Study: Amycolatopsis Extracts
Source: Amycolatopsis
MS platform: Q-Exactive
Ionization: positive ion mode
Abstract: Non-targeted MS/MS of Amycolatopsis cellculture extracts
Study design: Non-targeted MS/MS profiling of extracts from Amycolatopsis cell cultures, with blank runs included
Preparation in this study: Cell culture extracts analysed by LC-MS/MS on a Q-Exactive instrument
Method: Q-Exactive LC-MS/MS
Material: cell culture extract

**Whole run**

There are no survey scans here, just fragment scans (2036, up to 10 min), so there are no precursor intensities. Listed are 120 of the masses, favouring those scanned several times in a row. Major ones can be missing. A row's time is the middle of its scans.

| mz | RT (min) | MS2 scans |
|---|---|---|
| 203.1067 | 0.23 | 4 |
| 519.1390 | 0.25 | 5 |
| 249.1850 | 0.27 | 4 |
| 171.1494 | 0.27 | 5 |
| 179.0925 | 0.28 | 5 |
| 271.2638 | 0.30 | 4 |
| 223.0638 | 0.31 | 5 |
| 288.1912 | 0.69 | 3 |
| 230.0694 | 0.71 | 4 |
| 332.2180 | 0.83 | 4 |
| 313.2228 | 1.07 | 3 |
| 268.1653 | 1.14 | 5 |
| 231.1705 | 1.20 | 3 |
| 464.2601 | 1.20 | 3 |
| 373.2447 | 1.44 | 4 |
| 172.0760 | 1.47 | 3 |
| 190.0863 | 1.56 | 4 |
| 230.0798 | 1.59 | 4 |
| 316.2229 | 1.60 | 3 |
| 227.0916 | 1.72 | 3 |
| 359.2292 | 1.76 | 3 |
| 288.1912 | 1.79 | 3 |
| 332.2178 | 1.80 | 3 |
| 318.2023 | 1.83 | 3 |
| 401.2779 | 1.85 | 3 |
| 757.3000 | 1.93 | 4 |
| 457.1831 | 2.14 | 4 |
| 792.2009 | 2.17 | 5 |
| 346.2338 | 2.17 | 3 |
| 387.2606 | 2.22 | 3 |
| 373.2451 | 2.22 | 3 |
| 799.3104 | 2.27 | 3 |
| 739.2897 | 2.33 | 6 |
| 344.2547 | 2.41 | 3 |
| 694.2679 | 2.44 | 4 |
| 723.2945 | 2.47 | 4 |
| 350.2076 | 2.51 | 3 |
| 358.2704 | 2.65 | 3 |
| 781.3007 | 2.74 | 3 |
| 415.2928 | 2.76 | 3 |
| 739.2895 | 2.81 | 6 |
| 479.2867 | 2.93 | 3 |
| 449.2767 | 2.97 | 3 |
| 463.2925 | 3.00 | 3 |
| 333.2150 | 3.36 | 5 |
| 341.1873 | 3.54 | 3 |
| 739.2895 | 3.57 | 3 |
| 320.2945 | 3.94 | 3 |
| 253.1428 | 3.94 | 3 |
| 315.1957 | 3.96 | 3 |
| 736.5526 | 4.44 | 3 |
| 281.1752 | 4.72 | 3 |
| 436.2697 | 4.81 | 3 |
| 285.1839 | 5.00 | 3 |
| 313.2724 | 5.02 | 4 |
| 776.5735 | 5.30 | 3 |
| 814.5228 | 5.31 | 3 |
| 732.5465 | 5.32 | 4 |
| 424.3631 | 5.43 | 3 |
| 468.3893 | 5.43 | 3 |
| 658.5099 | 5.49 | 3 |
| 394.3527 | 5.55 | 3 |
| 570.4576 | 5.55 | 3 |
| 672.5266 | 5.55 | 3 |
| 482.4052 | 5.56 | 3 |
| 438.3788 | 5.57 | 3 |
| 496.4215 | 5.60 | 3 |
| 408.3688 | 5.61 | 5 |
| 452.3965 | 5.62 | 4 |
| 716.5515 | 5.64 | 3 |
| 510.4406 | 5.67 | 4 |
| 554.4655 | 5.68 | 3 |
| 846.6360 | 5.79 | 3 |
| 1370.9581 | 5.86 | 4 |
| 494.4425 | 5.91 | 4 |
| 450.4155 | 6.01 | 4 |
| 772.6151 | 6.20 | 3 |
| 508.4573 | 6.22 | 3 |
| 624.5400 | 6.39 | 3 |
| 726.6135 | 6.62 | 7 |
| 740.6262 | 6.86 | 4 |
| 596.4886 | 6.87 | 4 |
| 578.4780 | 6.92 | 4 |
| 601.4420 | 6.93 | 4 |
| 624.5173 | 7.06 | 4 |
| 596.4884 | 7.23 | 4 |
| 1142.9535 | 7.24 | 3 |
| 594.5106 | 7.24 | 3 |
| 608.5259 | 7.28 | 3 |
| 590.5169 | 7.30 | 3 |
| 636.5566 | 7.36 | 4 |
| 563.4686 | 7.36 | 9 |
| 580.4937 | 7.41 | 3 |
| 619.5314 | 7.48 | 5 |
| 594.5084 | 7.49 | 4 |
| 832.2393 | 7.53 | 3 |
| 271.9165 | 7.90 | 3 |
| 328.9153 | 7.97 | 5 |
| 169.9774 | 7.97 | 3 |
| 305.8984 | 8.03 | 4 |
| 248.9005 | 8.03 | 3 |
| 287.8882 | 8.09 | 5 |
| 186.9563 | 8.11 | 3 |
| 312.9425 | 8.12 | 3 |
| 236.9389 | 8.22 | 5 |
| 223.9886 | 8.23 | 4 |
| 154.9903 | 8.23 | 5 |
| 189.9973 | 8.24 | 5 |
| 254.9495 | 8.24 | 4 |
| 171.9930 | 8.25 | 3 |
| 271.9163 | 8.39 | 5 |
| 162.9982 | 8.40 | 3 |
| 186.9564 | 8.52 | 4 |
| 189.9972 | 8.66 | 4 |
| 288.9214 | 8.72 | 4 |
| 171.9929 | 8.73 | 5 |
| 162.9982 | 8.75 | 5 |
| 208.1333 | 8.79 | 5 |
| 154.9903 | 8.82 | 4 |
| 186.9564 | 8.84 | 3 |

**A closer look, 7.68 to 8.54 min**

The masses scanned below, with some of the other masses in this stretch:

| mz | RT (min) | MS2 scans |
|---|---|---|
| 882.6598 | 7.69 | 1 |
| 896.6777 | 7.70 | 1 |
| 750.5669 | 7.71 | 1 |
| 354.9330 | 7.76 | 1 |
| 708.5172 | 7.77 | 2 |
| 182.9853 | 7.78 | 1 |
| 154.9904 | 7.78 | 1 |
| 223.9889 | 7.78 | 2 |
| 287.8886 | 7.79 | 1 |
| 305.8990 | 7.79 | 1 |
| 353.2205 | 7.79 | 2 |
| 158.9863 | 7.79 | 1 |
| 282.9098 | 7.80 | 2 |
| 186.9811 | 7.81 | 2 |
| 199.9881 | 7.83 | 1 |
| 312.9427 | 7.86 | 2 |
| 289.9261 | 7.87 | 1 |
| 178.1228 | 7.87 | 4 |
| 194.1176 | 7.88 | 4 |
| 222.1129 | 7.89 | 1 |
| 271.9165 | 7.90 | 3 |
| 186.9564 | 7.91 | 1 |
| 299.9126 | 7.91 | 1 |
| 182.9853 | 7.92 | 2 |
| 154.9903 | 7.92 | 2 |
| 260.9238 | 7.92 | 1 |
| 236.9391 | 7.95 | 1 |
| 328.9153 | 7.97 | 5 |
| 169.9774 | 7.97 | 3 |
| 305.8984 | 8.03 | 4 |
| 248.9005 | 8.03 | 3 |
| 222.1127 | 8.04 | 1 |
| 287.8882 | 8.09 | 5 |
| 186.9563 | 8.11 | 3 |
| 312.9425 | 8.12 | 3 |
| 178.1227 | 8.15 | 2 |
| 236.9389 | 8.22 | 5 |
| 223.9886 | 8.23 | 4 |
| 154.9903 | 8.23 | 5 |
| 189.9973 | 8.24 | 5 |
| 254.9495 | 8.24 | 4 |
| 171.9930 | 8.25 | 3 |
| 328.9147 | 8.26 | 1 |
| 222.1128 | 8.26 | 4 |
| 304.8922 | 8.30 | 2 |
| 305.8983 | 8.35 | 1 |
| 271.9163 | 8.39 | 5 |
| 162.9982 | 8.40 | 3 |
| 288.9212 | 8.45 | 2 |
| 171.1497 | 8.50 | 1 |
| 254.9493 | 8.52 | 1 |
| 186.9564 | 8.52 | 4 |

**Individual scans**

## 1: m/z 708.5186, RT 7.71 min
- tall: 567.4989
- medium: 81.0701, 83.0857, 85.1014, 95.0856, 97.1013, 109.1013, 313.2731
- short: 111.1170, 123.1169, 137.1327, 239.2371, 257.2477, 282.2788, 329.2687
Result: Ion formula C37H75NO9P+; adduct and structure open. Confidence 0.96. Class: Glycerophospholipids.
Peaks:
- 81.0701 C6H9+
- 83.0857 C6H11+
- 85.1014 C6H13+
- 95.0856 C7H11+
- 97.1013 C7H13+
- 109.1013 C8H13+
- 123.1169 C9H15+
- 239.2371 C16H31O+
- 313.2731 C19H37O3+
- 329.2687 C19H37O4+
- 567.4989 C35H67O5+

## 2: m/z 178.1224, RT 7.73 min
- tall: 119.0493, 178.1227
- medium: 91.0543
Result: Ion formula C11H16NO+; adduct and structure open. Confidence 1.00.
Peaks:
- 91.0543 C7H7+ (loss of C4H9NO)
- 119.0493 C8H7O+ (loss of C3H9N)
- 178.1227 C11H16NO+ precursor

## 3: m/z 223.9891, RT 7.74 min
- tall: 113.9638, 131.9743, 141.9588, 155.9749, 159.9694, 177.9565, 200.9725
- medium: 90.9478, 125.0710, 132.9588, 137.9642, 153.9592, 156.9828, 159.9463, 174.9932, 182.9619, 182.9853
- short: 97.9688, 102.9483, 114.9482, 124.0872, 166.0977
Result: Reads as inorganic or metal-containing ion. Confidence 0.80.

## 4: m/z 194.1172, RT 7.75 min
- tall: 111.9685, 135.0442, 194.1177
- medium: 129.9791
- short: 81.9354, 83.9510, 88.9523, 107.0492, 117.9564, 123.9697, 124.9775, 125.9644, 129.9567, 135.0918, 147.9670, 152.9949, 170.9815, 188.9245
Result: Ion formula probably C11H16NO2+. A better scan would help confirm this.

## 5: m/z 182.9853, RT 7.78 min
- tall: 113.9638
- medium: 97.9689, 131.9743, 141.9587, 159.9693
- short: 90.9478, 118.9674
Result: Reads as inorganic or metal-containing ion. Confidence 0.80.

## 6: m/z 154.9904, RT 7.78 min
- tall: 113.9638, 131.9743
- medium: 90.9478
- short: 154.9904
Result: Reads as inorganic or metal-containing ion. Confidence 0.80.

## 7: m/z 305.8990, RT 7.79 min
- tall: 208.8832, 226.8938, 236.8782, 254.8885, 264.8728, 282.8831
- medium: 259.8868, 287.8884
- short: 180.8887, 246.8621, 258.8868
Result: Reads as inorganic or metal-containing ion. Confidence 0.80.

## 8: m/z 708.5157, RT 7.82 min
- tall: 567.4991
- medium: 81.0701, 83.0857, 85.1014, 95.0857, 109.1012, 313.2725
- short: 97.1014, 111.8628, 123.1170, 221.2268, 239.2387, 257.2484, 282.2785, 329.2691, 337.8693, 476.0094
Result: Ion formula C37H75NO9P+; adduct and structure open. Confidence 0.96. Class: Glycerophospholipids.
Peaks:
- 81.0701 C6H9+
- 83.0857 C6H11+
- 85.1014 C6H13+
- 95.0857 C7H11+
- 109.1012 C8H13+
- 313.2725 C19H37O3+
- 567.4991 C35H67O5+

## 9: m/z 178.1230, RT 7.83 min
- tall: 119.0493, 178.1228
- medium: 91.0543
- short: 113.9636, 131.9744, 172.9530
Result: Ion formula C11H16NO+; adduct and structure open. Confidence 1.00.
Chance of each structure for C11H16NO [M]+:
- trimethyl(phenacyl)azanium, C[N+](C)(C)CC(=O)c1ccccc1 (15%)
- not listed (85%)
Peaks:
- 91.0543 C7H7+ (loss of C4H9NO)
- 119.0493 C8H7O+ (loss of C3H9N)
- 178.1228 C11H16NO+ precursor

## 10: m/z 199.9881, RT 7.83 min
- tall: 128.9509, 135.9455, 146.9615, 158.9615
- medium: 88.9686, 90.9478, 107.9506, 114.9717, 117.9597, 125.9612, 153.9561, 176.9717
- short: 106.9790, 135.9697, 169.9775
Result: Reads as inorganic or metal-containing ion. Confidence 0.80.

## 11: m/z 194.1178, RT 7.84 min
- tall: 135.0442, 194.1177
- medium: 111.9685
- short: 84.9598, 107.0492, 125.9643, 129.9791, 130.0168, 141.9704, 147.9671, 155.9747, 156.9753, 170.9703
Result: Ion formula C11H16NO2+; adduct and structure open. Confidence 1.00.
Chance of each structure for C11H16NO2 [M]+:
- (4-carboxyphenyl)methyl-trimethylazanium, C[N+](C)(C)Cc1ccc(C(=O)O)cc1 (37%)
- not listed (63%)
Peaks:
- 107.0492 C7H7O+ (loss of C4H9NO)
- 135.0442 C8H7O2+ (loss of C3H9N)
- 194.1177 C11H16NO2+ precursor

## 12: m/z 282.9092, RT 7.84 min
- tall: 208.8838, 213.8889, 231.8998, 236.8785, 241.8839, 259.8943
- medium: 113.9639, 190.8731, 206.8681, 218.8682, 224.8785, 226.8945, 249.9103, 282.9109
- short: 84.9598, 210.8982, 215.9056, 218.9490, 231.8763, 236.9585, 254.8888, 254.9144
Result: Reads as inorganic or metal-containing ion. Confidence 0.80.

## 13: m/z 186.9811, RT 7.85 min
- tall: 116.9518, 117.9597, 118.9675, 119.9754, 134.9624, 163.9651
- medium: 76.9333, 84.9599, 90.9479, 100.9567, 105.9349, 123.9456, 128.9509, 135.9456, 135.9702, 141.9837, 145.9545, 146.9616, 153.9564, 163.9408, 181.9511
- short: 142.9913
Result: Reads as inorganic or metal-containing ion. Confidence 0.80.

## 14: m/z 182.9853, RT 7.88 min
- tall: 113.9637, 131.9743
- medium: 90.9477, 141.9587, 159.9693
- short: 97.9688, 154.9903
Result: Reads as inorganic or metal-containing ion. Confidence 0.80.

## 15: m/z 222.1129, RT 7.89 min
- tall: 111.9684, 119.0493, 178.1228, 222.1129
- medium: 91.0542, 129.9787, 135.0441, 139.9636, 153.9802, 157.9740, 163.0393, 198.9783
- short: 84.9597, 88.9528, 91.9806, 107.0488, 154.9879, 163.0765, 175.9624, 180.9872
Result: Ion formula C12H16NO3+; adduct and structure open. Confidence 0.97.
Peaks:
- 91.0542 C7H7+
- 119.0493 C8H7O+
- 135.0441 C8H7O2+ (loss of C4H9NO)
- 163.0393 C9H7O3+ (loss of C3H9N)
- 178.1228 C11H16NO+ (loss of CO2)
- 222.1129 C12H16NO3+ precursor

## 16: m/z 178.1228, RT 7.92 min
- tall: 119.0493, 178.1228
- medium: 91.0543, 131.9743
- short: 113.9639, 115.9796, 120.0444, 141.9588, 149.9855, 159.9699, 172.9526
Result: Ion formula C11H16NO+; adduct and structure open. Confidence 1.00.
Chance of each structure for C11H16NO [M]+:
- [(E)-2-(4-hydroxyphenyl)ethenyl]-trimethylazanium, C[N+](C)(C)C=Cc1ccc(O)cc1 (12%)
- trimethyl(phenacyl)azanium, C[N+](C)(C)CC(=O)c1ccccc1 (10%)
- trimethyl-(4-methylbenzoyl)azanium, Cc1ccc(C(=O)[N+](C)(C)C)cc1 (6%)
- (2-formylphenyl)methyl-trimethylazanium, C[N+](C)(C)Cc1ccccc1C=O (5%)
- not listed (67%)
Peaks:
- 91.0543 C7H7+ (loss of C4H9NO)
- 119.0493 C8H7O+ (loss of C3H9N)
- 178.1228 C11H16NO+ precursor

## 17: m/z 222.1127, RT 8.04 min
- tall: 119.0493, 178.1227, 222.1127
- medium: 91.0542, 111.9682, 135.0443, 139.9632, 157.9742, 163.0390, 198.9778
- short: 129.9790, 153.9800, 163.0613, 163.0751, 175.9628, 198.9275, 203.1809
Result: Ion formula C12H16NO3+; adduct and structure open. Confidence 1.00.
Peaks:
- 91.0542 C7H7+
- 119.0493 C8H7O+
- 135.0443 C8H7O2+ (loss of C4H9NO)
- 163.0390 C9H7O3+ (loss of C3H9N)
- 178.1227 C11H16NO+ (loss of CO2)
- 222.1127 C12H16NO3+ precursor

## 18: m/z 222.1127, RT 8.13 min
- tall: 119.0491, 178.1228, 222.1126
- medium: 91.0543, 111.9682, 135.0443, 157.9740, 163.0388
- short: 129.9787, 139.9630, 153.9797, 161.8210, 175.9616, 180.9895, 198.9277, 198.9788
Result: Ion formula C12H16NO3+; adduct and structure open. Confidence 1.00.
Peaks:
- 91.0543 C7H7+
- 119.0491 C8H7O+
- 135.0443 C8H7O2+ (loss of C4H9NO)
- 163.0388 C9H7O3+ (loss of C3H9N)
- 178.1228 C11H16NO+ (loss of CO2)
- 222.1126 C12H16NO3+ precursor

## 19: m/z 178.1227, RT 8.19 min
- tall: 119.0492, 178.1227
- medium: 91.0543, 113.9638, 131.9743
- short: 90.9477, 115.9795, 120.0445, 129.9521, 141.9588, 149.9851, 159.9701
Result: Ion formula C11H16NO+; adduct and structure open. Confidence 1.00.
Chance of each structure for C11H16NO [M]+:
- [(E)-2-(4-hydroxyphenyl)ethenyl]-trimethylazanium, C[N+](C)(C)C=Cc1ccc(O)cc1 (12%)
- trimethyl(phenacyl)azanium, C[N+](C)(C)CC(=O)c1ccccc1 (10%)
- trimethyl-(4-methylbenzoyl)azanium, Cc1ccc(C(=O)[N+](C)(C)C)cc1 (6%)
- (2-formylphenyl)methyl-trimethylazanium, C[N+](C)(C)Cc1ccccc1C=O (5%)
- not listed (67%)
Peaks:
- 91.0543 C7H7+ (loss of C4H9NO)
- 119.0492 C8H7O+ (loss of C3H9N)
- 178.1227 C11H16NO+ precursor

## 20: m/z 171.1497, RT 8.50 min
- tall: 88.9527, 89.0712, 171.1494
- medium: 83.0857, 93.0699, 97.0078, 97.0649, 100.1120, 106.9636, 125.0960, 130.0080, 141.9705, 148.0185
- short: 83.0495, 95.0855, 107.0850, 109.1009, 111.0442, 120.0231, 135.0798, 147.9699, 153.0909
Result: C9H19N2O+; most likely C9H18N2O as [M+H]+. No structure assigned. Confidence 0.92.
Peaks:
- 83.0495 C5H7O+ (loss of C4H12N2)
- 83.0857 C6H11+ (loss of C3H8N2O)
- 89.0712 C3H9N2O+ (loss of C6H10)
- 93.0699 C7H9+
- 95.0855 C7H11+ (loss of C2H8N2O)
- 97.0649 C6H9O+ (loss of C3H10N2)
- 100.1120 C6H14N+ (loss of C3H5NO)
- 107.0850 C8H11+
- 109.1009 C8H13+ (loss of CH6N2O)
- 125.0960 C8H13O+ (loss of CH6N2)
- 171.1494 C9H19N2O+ precursor

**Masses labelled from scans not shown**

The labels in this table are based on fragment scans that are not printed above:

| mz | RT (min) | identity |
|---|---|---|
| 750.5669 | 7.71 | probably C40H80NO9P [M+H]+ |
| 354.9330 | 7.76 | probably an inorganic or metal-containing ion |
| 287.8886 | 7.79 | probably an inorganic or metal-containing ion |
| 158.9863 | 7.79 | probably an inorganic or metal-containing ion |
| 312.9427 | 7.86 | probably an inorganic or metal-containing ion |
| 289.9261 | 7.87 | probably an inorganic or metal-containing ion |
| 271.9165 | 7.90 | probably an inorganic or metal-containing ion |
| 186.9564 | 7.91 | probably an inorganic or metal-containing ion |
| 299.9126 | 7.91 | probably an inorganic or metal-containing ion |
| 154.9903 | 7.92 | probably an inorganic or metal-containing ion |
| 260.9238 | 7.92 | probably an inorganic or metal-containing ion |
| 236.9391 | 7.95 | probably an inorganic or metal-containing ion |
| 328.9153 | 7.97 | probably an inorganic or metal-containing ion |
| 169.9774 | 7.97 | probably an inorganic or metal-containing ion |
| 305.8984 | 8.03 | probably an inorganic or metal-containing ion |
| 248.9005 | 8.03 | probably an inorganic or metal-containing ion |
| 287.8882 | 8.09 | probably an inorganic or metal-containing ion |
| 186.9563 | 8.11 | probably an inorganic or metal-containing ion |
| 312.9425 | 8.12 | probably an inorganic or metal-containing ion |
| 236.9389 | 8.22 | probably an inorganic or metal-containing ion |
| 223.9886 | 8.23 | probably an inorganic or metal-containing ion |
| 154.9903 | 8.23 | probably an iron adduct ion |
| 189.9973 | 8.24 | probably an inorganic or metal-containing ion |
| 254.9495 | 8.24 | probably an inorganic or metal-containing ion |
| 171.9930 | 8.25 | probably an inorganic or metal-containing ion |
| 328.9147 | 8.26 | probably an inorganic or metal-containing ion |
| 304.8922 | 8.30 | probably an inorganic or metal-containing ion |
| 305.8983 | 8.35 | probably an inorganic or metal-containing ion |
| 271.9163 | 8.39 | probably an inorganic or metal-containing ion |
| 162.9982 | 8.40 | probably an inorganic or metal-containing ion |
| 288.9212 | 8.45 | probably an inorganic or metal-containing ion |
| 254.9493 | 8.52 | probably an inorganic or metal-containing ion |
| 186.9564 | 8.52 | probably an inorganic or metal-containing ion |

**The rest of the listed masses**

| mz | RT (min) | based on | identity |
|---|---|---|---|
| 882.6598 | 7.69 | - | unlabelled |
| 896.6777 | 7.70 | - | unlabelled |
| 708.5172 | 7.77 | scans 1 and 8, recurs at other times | C37H75NO9P+ (perhaps background, or a peak's tail) |
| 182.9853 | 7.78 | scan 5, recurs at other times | probably an inorganic or metal-containing ion (perhaps background, or a peak's tail) |
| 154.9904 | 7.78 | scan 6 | probably an inorganic or metal-containing ion |
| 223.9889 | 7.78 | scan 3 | probably an inorganic or metal-containing ion |
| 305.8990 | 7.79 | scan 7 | probably an inorganic or metal-containing ion |
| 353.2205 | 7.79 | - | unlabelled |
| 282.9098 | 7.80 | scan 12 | probably an inorganic or metal-containing ion |
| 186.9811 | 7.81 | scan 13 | probably an inorganic or metal-containing ion |
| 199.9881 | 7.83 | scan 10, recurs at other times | probably an inorganic or metal-containing ion (perhaps background, or a peak's tail) |
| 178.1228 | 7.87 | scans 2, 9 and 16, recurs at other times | C11H16NO+ (perhaps background, or a peak's tail) |
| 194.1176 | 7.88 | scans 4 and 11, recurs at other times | tentatively C11H16NO2+ (perhaps background, or a peak's tail) |
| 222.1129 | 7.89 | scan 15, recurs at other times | C12H16NO3+ (perhaps background, or a peak's tail) |
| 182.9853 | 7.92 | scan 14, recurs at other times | probably an inorganic or metal-containing ion (perhaps background, or a peak's tail) |
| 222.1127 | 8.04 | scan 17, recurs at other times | C12H16NO3+ (perhaps background, or a peak's tail) |
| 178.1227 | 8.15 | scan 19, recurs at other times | C11H16NO+ (perhaps background, or a peak's tail) |
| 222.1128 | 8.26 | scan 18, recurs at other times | C12H16NO3+ (perhaps background, or a peak's tail) |
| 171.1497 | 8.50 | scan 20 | probably C9H18N2O [M+H]+ |